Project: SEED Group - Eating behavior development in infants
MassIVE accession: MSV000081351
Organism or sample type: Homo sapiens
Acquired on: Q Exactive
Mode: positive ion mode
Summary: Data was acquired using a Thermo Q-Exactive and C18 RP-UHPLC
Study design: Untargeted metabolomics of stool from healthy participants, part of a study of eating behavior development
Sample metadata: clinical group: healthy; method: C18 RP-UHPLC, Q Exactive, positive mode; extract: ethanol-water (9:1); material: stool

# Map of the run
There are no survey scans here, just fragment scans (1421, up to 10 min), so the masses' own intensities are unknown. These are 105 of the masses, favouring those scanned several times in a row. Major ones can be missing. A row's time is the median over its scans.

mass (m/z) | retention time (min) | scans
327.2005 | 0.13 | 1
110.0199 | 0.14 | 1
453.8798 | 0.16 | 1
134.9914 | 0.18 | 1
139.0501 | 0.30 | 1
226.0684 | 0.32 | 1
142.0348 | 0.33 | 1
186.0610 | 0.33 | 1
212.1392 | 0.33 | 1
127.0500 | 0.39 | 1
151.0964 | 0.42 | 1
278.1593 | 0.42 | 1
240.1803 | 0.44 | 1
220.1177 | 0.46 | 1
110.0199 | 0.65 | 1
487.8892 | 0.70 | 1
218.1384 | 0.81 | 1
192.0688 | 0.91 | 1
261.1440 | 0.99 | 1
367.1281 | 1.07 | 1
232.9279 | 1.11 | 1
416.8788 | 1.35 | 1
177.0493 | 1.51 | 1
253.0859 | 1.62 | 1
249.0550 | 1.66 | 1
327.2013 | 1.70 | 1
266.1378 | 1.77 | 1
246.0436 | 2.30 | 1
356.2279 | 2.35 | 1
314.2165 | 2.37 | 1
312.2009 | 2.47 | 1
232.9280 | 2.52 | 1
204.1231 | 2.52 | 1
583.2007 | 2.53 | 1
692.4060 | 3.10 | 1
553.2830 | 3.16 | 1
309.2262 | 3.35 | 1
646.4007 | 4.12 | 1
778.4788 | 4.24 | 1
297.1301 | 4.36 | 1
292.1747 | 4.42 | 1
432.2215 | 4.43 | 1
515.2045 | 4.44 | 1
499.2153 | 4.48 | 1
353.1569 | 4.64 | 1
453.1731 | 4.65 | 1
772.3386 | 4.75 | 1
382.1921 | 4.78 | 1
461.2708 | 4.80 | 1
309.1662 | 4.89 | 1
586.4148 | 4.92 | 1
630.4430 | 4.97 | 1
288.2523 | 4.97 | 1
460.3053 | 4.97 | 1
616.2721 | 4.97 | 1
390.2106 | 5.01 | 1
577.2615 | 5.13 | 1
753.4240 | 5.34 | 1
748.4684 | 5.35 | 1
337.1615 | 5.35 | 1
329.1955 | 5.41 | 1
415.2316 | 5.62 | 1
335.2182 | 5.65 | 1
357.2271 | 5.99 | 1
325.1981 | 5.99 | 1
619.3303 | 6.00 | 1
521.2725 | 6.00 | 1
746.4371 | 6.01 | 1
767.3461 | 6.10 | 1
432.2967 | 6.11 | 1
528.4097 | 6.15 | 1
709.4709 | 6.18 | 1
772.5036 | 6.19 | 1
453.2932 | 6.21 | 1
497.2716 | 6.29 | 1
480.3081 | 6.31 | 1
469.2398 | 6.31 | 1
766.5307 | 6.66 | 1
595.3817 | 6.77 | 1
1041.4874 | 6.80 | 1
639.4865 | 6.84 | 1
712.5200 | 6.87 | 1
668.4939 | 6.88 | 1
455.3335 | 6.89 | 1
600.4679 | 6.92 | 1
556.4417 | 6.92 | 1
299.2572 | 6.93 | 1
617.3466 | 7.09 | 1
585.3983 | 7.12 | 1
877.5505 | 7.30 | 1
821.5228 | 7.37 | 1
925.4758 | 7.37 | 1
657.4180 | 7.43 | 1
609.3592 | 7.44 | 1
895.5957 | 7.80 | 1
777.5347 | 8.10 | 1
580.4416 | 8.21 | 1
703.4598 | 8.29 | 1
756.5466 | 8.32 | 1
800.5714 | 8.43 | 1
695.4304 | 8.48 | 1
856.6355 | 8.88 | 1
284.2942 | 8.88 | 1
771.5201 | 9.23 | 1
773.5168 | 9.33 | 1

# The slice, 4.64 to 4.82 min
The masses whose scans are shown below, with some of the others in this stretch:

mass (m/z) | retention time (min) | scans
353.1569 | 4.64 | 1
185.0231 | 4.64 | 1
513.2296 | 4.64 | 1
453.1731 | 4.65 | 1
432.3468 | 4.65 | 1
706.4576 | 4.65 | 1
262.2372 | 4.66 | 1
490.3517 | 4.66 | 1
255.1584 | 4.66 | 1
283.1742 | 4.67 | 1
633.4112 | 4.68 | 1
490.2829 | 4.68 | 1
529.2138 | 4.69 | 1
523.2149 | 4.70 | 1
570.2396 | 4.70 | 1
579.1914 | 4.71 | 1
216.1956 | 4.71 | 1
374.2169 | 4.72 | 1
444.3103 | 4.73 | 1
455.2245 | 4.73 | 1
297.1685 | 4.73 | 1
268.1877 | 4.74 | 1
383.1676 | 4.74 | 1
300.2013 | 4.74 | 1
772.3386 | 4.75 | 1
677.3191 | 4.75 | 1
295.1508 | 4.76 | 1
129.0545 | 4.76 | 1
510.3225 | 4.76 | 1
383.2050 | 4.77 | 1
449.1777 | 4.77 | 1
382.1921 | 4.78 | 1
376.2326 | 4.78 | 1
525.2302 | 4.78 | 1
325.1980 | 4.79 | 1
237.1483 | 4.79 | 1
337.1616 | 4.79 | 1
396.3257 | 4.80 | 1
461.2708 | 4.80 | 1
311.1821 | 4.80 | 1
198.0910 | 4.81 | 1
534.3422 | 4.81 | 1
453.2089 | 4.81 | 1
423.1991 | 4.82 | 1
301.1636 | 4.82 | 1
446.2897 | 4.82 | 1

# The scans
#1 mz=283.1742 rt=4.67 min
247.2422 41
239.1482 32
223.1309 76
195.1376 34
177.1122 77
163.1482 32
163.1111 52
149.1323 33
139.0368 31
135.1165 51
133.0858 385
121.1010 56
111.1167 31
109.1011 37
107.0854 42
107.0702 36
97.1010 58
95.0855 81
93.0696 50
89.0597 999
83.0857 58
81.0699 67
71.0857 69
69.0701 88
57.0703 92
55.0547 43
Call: [M+H]+ of C12H26O7: Hexaethylene glycol, OCCOCCOCCOCCOCCOCCO, or an isomer much like it.
Candidates for C12H26O7 [M+H]+, with the chance of each:
- Hexaethylene glycol, OCCOCCOCCOCCOCCOCCO (0.46)
- something else (0.54)
Peaks:
- 177.1122: C8H17O4+
- 163.1111: C11H15O+
- 135.1165: C10H15+
- 121.1010: C9H13+
- 107.0854: C8H11+
- 97.1010: C7H13+
- 95.0855: C7H11+
- 93.0696: C7H9+
- 89.0597: C4H9O2+
- 83.0857: C6H11+
- 81.0699: C6H9+
- 71.0857: C5H11+
- 69.0701: C5H9+
- 57.0703: C4H9+
- 55.0547: C4H7+

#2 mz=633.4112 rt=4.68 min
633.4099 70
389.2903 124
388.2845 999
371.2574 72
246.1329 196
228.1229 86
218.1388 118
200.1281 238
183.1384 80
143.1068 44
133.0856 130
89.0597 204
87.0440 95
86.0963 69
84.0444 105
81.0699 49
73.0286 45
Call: Low-mass fragments fit 89.0597 C4H9O2+, 87.0440 C4H7O2+, 86.0963 C5H12N+, 84.0444 C4H6NO+. Possible markers: 89.0597 (polyethylene glycol unit). Candidate ion formulas, none certain: C35H57N2O8+, score 0.22. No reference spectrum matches.

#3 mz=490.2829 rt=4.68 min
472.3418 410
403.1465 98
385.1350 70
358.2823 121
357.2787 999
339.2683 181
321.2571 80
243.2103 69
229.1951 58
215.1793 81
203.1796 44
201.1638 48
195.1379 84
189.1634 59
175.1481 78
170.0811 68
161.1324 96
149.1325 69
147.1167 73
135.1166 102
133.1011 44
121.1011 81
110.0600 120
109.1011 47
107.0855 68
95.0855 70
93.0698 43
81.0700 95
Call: Composition C24H44NO7S+; not identified further.

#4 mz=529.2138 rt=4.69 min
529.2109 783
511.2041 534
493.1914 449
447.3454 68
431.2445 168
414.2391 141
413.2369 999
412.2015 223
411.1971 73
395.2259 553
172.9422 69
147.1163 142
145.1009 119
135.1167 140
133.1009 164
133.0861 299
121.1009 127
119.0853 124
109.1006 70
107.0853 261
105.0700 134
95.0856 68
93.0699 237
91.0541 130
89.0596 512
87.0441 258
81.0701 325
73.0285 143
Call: Precursor loses H2O to 511.2041. Low-mass fragments fit 147.1163 C11H15+, 145.1009 C11H13+, 135.1167 C10H15+, 121.1009 C9H13+, 119.0853 C9H11+, 109.1006 C8H13+, 107.0853 C8H11+, 105.0700 C8H9+, 95.0856 C7H11+, 93.0699 C7H9+, 91.0541 C7H7+, 89.0596 C4H9O2+, 87.0441 C4H7O2+, 81.0701 C6H9+, 73.0285 C3H5O2+. Possible markers: 89.0596 (polyethylene glycol unit). No confident formula. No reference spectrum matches.

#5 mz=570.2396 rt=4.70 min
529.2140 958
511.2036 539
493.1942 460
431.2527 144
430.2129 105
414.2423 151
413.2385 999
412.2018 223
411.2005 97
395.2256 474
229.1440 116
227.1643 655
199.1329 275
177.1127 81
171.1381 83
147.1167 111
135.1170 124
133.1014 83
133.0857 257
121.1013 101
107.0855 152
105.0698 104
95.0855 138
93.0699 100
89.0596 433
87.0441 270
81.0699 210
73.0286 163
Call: Low-mass fragments fit 171.1381 C10H19O2+, 147.1167 C11H15+, 135.1170 C10H15+, 121.1013 C9H13+, 107.0855 C8H11+, 105.0698 C8H9+, 95.0855 C7H11+, 93.0699 C7H9+, 89.0596 C4H9O2+, 87.0441 C4H7O2+, 81.0699 C6H9+, 73.0286 C3H5O2+. Possible markers: 89.0596 (polyethylene glycol unit). No confident formula. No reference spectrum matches.

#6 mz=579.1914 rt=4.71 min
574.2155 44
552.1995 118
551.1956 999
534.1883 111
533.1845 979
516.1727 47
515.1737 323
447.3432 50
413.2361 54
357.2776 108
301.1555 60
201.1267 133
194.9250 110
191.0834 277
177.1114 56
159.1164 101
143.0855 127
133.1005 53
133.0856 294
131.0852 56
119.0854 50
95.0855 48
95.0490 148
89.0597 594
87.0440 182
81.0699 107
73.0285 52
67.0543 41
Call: Best ion formula, uncertain: C24H35O16+.
Peaks:
- 551.1956: C23H35O15+ loss of CO
- 533.1845: C23H33O14+ loss of CH2O2
- 201.1267: C14H17O+
- 177.1114: C8H17O4+
- 159.1164: C12H15+
- 143.0855: C11H11+
- 131.0852: C10H11+
- 119.0854: C9H11+
- 95.0855: C7H11+
- 95.0490: C6H7O+
- 89.0597: C4H9O2+
- 87.0440: C4H7O2+
- 81.0699: C6H9+
- 73.0285: C3H5O2+
- 67.0543: C5H7+

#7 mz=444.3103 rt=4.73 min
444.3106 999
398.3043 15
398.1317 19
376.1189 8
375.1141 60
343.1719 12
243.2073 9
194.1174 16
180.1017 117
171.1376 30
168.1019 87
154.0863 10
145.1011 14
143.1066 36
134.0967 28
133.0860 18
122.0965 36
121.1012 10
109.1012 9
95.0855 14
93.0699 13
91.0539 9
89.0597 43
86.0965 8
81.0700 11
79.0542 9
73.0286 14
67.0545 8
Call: Best ion formula, uncertain: C27H42NO4+.
Peaks:
- 444.3106: C27H42NO4+ precursor
- 398.3043: C26H40NO2+ loss of CH2O2
- 194.1174: C11H16NO2+
- 180.1017: C10H14NO2+
- 171.1376: C10H19O2+
- 168.1019: C9H14NO2+
- 154.0863: C8H12NO2+
- 145.1011: C11H13+
- 143.1066: C8H15O2+
- 134.0967: C9H12N+
- 122.0965: C8H12N+
- 121.1012: C9H13+
- 109.1012: C8H13+
- 95.0855: C7H11+
- 93.0699: C7H9+
- 91.0539: C7H7+
- 86.0965: C5H12N+
- 81.0700: C6H9+
- 79.0542: C6H7+
- 73.0286: C3H5O2+
- 67.0545: C5H7+

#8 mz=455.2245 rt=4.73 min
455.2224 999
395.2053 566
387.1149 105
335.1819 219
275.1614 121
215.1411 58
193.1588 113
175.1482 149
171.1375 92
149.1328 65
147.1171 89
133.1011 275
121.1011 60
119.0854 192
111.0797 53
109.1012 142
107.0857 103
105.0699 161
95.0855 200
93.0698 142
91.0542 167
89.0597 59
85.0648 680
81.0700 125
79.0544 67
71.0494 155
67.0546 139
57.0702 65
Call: Likely formula C21H36O9 ([M+Na]+, ion C21H36NaO9+).
Peaks:
- 455.2224: C21H36NaO9+ precursor
- 395.2053: C21H31O7+
- 335.1819: C17H28NaO5+
- 275.1614: C15H24NaO3+
- 215.1411: C13H20NaO+
- 193.1588: C13H21O+
- 175.1482: C13H19+
- 171.1375: C10H19O2+
- 149.1328: C11H17+
- 147.1171: C11H15+
- 121.1011: C9H13+
- 119.0854: C9H11+
- 111.0797: C7H11O+
- 109.1012: C8H13+
- 107.0857: C8H11+
- 105.0699: C8H9+
- 95.0855: C7H11+
- 93.0698: C7H9+
- 91.0542: C7H7+
- 89.0597: C4H9O2+
- 85.0648: C5H9O+
- 81.0700: C6H9+
- 79.0544: C6H7+
- 71.0494: C4H7O+
- 67.0546: C5H7+
- 57.0702: C4H9+

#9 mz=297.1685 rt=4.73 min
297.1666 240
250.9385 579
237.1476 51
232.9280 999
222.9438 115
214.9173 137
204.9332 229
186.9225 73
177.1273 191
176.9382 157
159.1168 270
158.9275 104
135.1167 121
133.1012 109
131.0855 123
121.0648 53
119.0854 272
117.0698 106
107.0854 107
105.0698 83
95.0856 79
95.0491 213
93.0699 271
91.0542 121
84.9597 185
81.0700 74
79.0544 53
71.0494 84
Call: Precursor loses C6H10O5 to 135.1167. Low-mass fragments fit 159.1168 C12H15+, 135.1167 C10H15+, 131.0855 C10H11+, 121.0648 C8H9O+, 119.0854 C9H11+, 117.0698 C9H9+, 107.0854 C8H11+, 105.0698 C8H9+, 95.0856 C7H11+, 95.0491 C6H7O+, 93.0699 C7H9+, 91.0542 C7H7+, 81.0700 C6H9+, 79.0544 C6H7+, 71.0494 C4H7O+. No confident formula. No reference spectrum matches.

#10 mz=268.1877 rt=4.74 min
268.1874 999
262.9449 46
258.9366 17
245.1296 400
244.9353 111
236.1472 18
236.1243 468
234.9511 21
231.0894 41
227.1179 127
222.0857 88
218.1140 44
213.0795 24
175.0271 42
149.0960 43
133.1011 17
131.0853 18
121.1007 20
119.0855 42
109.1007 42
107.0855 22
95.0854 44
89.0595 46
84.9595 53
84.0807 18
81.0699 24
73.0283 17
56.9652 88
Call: Composition C13H27NNaO3+; not identified further. Another ion of the same compound would help confirm this. Some main peaks are unassigned, so the spectrum may be mixed.

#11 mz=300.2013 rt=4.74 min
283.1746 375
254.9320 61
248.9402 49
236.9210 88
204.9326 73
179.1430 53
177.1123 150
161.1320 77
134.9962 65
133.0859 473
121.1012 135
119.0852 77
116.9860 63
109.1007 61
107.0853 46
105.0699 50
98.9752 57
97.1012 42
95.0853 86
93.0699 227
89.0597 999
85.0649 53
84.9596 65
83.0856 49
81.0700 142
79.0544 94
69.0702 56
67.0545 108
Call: Comes out with scan 1, and the two masses fit one molecule, C12H26O7, as [M+H]+ there and [M+NH4]+ here. [M+NH4]+ of C12H26O7; best candidate, uncertain: Hexaethylene glycol, OCCOCCOCCOCCOCCOCCO.
Candidates for C12H26O7 [M+NH4]+, with the chance of each:
- Hexaethylene glycol, OCCOCCOCCOCCOCCOCCO (0.58)
- something else (0.42)
Peaks:
- 283.1746: C12H27O7+ loss of NH3
- 121.1012: C9H13+
- 119.0852: C9H11+
- 109.1007: C8H13+
- 107.0853: C8H11+
- 105.0699: C8H9+
- 97.1012: C7H13+
- 95.0853: C7H11+
- 93.0699: C7H9+
- 89.0597: C4H9O2+
- 85.0649: C5H9O+
- 83.0856: C6H11+
- 81.0700: C6H9+
- 79.0544: C6H7+
- 69.0702: C5H9+
- 67.0545: C5H7+

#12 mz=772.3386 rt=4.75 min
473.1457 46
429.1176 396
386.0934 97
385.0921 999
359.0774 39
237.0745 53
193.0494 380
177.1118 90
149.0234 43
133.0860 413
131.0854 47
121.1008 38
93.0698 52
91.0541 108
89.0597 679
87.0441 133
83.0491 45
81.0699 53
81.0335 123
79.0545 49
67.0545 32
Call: Best ion formula, uncertain: C36H54NO17+.
Candidates for C36H50O17 [M+NH4]+, with the chance of each:
- O=C(OCCOCCOCCOCCO)c1ccc(C(=O)OCCOCCOC(=O)c2ccc(C(=O)OCCOCCOCCOCCO)cc2)cc1 (in silico) (0.10)
- something else (0.90)
Peaks:
- 385.0921: C20H17O8+
- 193.0494: C10H9O4+
- 177.1118: C8H17O4+
- 149.0234: C8H5O3+
- 131.0854: C10H11+
- 93.0698: C7H9+
- 91.0541: C7H7+
- 89.0597: C4H9O2+
- 87.0441: C4H7O2+
- 83.0491: C5H7O+
- 81.0699: C6H9+
- 81.0335: C5H5O+
- 79.0545: C6H7+

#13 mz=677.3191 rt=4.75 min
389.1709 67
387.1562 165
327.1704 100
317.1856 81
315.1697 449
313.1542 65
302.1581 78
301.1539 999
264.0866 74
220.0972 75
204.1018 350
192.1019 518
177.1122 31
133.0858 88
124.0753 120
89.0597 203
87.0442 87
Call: Low-mass fragments fit 124.0753 C7H10NO+, 89.0597 C4H9O2+, 87.0442 C4H7O2+. Possible markers: 89.0597 (polyethylene glycol unit). No confident formula. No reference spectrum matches.

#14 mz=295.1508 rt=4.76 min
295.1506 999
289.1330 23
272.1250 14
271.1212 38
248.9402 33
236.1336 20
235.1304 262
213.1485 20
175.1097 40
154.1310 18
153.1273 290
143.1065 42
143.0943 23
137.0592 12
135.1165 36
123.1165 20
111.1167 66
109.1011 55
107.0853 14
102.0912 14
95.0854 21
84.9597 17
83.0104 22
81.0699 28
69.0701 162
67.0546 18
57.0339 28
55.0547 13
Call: Likely formula C14H24O5 ([M+Na]+, ion C14H24NaO5+).
Peaks:
- 295.1506: C14H24NaO5+ precursor
- 235.1304: C12H20NaO3+ loss of C2H4O2
- 213.1485: C12H21O3+ loss of C2H3NaO2
- 175.1097: C10H16NaO+
- 153.1273: C10H17O+
- 143.1065: C8H15O2+
- 137.0592: C8H9O2+
- 135.1165: C10H15+
- 123.1165: C9H15+
- 111.1167: C8H15+
- 109.1011: C8H13+
- 107.0853: C8H11+
- 95.0854: C7H11+
- 83.0104: C2H4NaO2+
- 81.0699: C6H9+
- 69.0701: C5H9+
- 67.0546: C5H7+
- 57.0339: C3H5O+
- 55.0547: C4H7+

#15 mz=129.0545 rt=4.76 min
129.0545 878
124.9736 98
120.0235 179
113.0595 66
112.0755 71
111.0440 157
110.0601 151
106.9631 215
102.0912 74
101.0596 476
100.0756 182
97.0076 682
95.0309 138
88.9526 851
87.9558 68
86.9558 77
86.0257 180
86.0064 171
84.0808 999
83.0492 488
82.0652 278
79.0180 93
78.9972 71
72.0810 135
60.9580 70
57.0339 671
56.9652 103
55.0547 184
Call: Precursor loses H2O to 111.0440, CO to 101.0596, CH2O2 to 83.0492, C2H2O3 to 55.0547. Low-mass fragments fit 113.0595 C6H9O2+, 111.0440 C6H7O2+, 101.0596 C5H9O2+, 83.0492 C5H7O+, 57.0339 C3H5O+, 55.0547 C4H7+. No confident formula. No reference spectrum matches.

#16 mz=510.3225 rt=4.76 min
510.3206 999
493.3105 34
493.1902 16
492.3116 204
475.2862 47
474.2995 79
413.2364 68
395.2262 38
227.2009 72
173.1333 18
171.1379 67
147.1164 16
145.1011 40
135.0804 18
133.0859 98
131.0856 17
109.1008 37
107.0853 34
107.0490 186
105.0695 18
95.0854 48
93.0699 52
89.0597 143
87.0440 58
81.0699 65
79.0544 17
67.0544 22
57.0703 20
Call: Precursor loses H2O to 492.3116, H2O + NH3 to 475.2862. Low-mass fragments fit 171.1379 C10H19O2+, 147.1164 C11H15+, 145.1011 C11H13+, 135.0804 C9H11O+, 131.0856 C10H11+, 109.1008 C8H13+, 107.0853 C8H11+, 107.0490 C7H7O+, 105.0695 C8H9+, 95.0854 C7H11+, 93.0699 C7H9+, 89.0597 C4H9O2+, 87.0440 C4H7O2+, 81.0699 C6H9+, 79.0544 C6H7+, 67.0544 C5H7+, 57.0703 C4H9+. Possible markers: 89.0597 (polyethylene glycol unit). No confident formula. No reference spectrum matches.

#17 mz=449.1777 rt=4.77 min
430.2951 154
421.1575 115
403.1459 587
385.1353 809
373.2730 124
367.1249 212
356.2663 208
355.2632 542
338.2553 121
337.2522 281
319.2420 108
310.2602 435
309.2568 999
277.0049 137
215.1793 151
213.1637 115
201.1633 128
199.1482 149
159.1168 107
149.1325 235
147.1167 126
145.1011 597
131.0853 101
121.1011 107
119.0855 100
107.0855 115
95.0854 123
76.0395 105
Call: Low-mass fragments fit 159.1168 C12H15+, 149.1325 C11H17+, 147.1167 C11H15+, 145.1011 C11H13+, 131.0853 C10H11+, 121.1011 C9H13+, 119.0855 C9H11+, 107.0855 C8H11+, 95.0854 C7H11+, 76.0395 C2H6NO2+. No confident formula. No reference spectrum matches.

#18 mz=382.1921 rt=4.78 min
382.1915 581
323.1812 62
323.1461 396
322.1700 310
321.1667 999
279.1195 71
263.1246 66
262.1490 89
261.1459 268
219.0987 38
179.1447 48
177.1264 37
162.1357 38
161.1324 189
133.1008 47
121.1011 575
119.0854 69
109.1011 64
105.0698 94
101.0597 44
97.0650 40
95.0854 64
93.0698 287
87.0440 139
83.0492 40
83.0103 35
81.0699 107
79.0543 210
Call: Likely formula C18H30O7 ([M+Na]+, ion C18H30NaO7+). The selected precursor is its M+1 isotope peak.

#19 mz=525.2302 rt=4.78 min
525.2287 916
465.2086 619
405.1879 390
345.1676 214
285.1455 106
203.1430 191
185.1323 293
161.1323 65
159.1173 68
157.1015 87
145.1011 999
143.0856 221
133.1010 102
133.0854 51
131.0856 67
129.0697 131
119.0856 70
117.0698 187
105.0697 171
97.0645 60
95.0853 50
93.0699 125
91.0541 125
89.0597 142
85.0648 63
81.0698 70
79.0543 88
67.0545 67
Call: Likely formula C24H38O11 ([M+Na]+, ion C24H38NaO11+).
Peaks:
- 525.2287: C24H38NaO11+ precursor
- 465.2086: C22H34NaO9+ loss of C2H4O2
- 405.1879: C20H30NaO7+
- 345.1676: C18H26NaO5+
- 285.1455: C16H22NaO3+
- 203.1430: C14H19O+
- 185.1323: C14H17+
- 161.1323: C12H17+
- 159.1173: C12H15+
- 157.1015: C12H13+
- 145.1011: C11H13+
- 143.0856: C11H11+
- 131.0856: C10H11+
- 129.0697: C10H9+
- 119.0856: C9H11+
- 117.0698: C9H9+
- 105.0697: C8H9+
- 97.0645: C6H9O+
- 95.0853: C7H11+
- 93.0699: C7H9+
- 91.0541: C7H7+
- 89.0597: C4H9O2+
- 85.0648: C5H9O+
- 81.0698: C6H9+
- 79.0543: C6H7+
- 67.0545: C5H7+

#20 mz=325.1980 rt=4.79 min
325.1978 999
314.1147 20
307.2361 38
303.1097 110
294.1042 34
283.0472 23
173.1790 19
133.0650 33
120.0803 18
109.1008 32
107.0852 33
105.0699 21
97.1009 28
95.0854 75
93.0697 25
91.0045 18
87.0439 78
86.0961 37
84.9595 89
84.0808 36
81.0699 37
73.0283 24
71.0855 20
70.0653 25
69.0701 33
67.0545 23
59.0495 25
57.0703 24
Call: Low-mass fragments fit 120.0803 C8H10N+, 109.1008 C8H13+, 107.0852 C8H11+, 105.0699 C8H9+, 97.1009 C7H13+, 95.0854 C7H11+, 93.0697 C7H9+, 87.0439 C4H7O2+, 86.0961 C5H12N+, 84.0808 C5H10N+, 81.0699 C6H9+, 73.0283 C3H5O2+, 71.0855 C5H11+, 70.0653 C4H8N+, 69.0701 C5H9+, 67.0545 C5H7+, 59.0495 C3H7O+, 57.0703 C4H9+. Possible markers: 120.0803 (phenylalanine immonium), 86.0961 (leucine or isoleucine immonium), 84.0808 (lysine or pipecolate immonium). No confident formula. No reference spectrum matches.

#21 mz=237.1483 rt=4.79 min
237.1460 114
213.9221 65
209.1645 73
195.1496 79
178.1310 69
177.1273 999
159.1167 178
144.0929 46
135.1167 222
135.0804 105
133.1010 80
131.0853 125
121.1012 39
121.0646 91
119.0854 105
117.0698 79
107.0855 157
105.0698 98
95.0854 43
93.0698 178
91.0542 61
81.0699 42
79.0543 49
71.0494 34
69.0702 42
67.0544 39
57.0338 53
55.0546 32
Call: Composition C14H21O3+; not identified further.
Peaks:
- 237.1460: C14H21O3+ precursor
- 177.1273: C12H17O+ loss of C2H4O2
- 159.1167: C12H15+ loss of C2H6O3
- 135.1167: C10H15+
- 135.0804: C9H11O+
- 131.0853: C10H11+
- 121.0646: C8H9O+
- 119.0854: C9H11+
- 117.0698: C9H9+
- 107.0855: C8H11+
- 105.0698: C8H9+
- 95.0854: C7H11+
- 93.0698: C7H9+
- 91.0542: C7H7+
- 81.0699: C6H9+
- 79.0543: C6H7+
- 69.0702: C5H9+
- 57.0338: C3H5O+

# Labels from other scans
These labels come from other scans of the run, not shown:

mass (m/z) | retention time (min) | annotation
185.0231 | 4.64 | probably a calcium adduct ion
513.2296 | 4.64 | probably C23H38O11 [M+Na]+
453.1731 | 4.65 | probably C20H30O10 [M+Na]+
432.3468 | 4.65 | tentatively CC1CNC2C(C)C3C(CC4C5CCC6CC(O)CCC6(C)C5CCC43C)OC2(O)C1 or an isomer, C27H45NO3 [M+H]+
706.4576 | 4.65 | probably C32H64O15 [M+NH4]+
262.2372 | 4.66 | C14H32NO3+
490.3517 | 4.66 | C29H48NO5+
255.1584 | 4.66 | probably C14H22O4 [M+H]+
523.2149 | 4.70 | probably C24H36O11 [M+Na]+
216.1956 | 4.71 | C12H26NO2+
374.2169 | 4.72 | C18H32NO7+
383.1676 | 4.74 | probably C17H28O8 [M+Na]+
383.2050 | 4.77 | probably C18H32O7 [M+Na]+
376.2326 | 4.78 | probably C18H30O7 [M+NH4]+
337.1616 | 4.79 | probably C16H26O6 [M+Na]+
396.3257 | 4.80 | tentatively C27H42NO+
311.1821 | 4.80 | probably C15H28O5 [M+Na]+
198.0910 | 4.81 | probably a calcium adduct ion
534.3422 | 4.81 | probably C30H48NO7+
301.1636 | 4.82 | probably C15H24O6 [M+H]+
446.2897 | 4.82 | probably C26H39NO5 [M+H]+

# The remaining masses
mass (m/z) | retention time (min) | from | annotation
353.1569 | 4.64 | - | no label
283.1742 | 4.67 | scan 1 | Hexaethylene glycol or an isomer, C12H26O7 [M+H]+, usually a lab contaminant
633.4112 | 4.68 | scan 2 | no label
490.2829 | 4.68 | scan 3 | probably C24H44NO7S+
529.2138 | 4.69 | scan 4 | no label
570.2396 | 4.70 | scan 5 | no label
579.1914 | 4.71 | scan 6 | tentatively C24H35O16+
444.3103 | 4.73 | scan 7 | tentatively C27H42NO4+
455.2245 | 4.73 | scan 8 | probably C21H36O9 [M+Na]+
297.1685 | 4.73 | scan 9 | no label
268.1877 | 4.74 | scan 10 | probably C13H27NNaO3+ (the spectrum may be mixed)
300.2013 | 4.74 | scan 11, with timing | probably [M+NH4]+ of the molecule that gives 283.1742 (Hexaethylene glycol or an isomer), usually a lab contaminant
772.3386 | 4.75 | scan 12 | tentatively C36H54NO17+
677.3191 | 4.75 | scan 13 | no label
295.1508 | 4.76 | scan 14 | probably C14H24O5 [M+Na]+
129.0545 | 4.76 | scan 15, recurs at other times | no label (perhaps background, or a peak's tail)
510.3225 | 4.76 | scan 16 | no label
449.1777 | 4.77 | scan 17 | no label
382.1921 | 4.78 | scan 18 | perhaps an isotope peak of C18H30NaO7+
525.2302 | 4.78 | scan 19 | probably C24H38O11 [M+Na]+
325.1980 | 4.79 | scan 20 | no label
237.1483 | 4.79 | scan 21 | C14H21O3+
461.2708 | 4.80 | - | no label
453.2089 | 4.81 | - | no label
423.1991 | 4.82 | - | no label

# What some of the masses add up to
- At 4.67 min, 2 masses probably come from one molecule, Hexaethylene glycol or an isomer (C12H26O7), usually a lab contaminant: 283.1742 [M+H]+ and 300.2013 [M+NH4]+.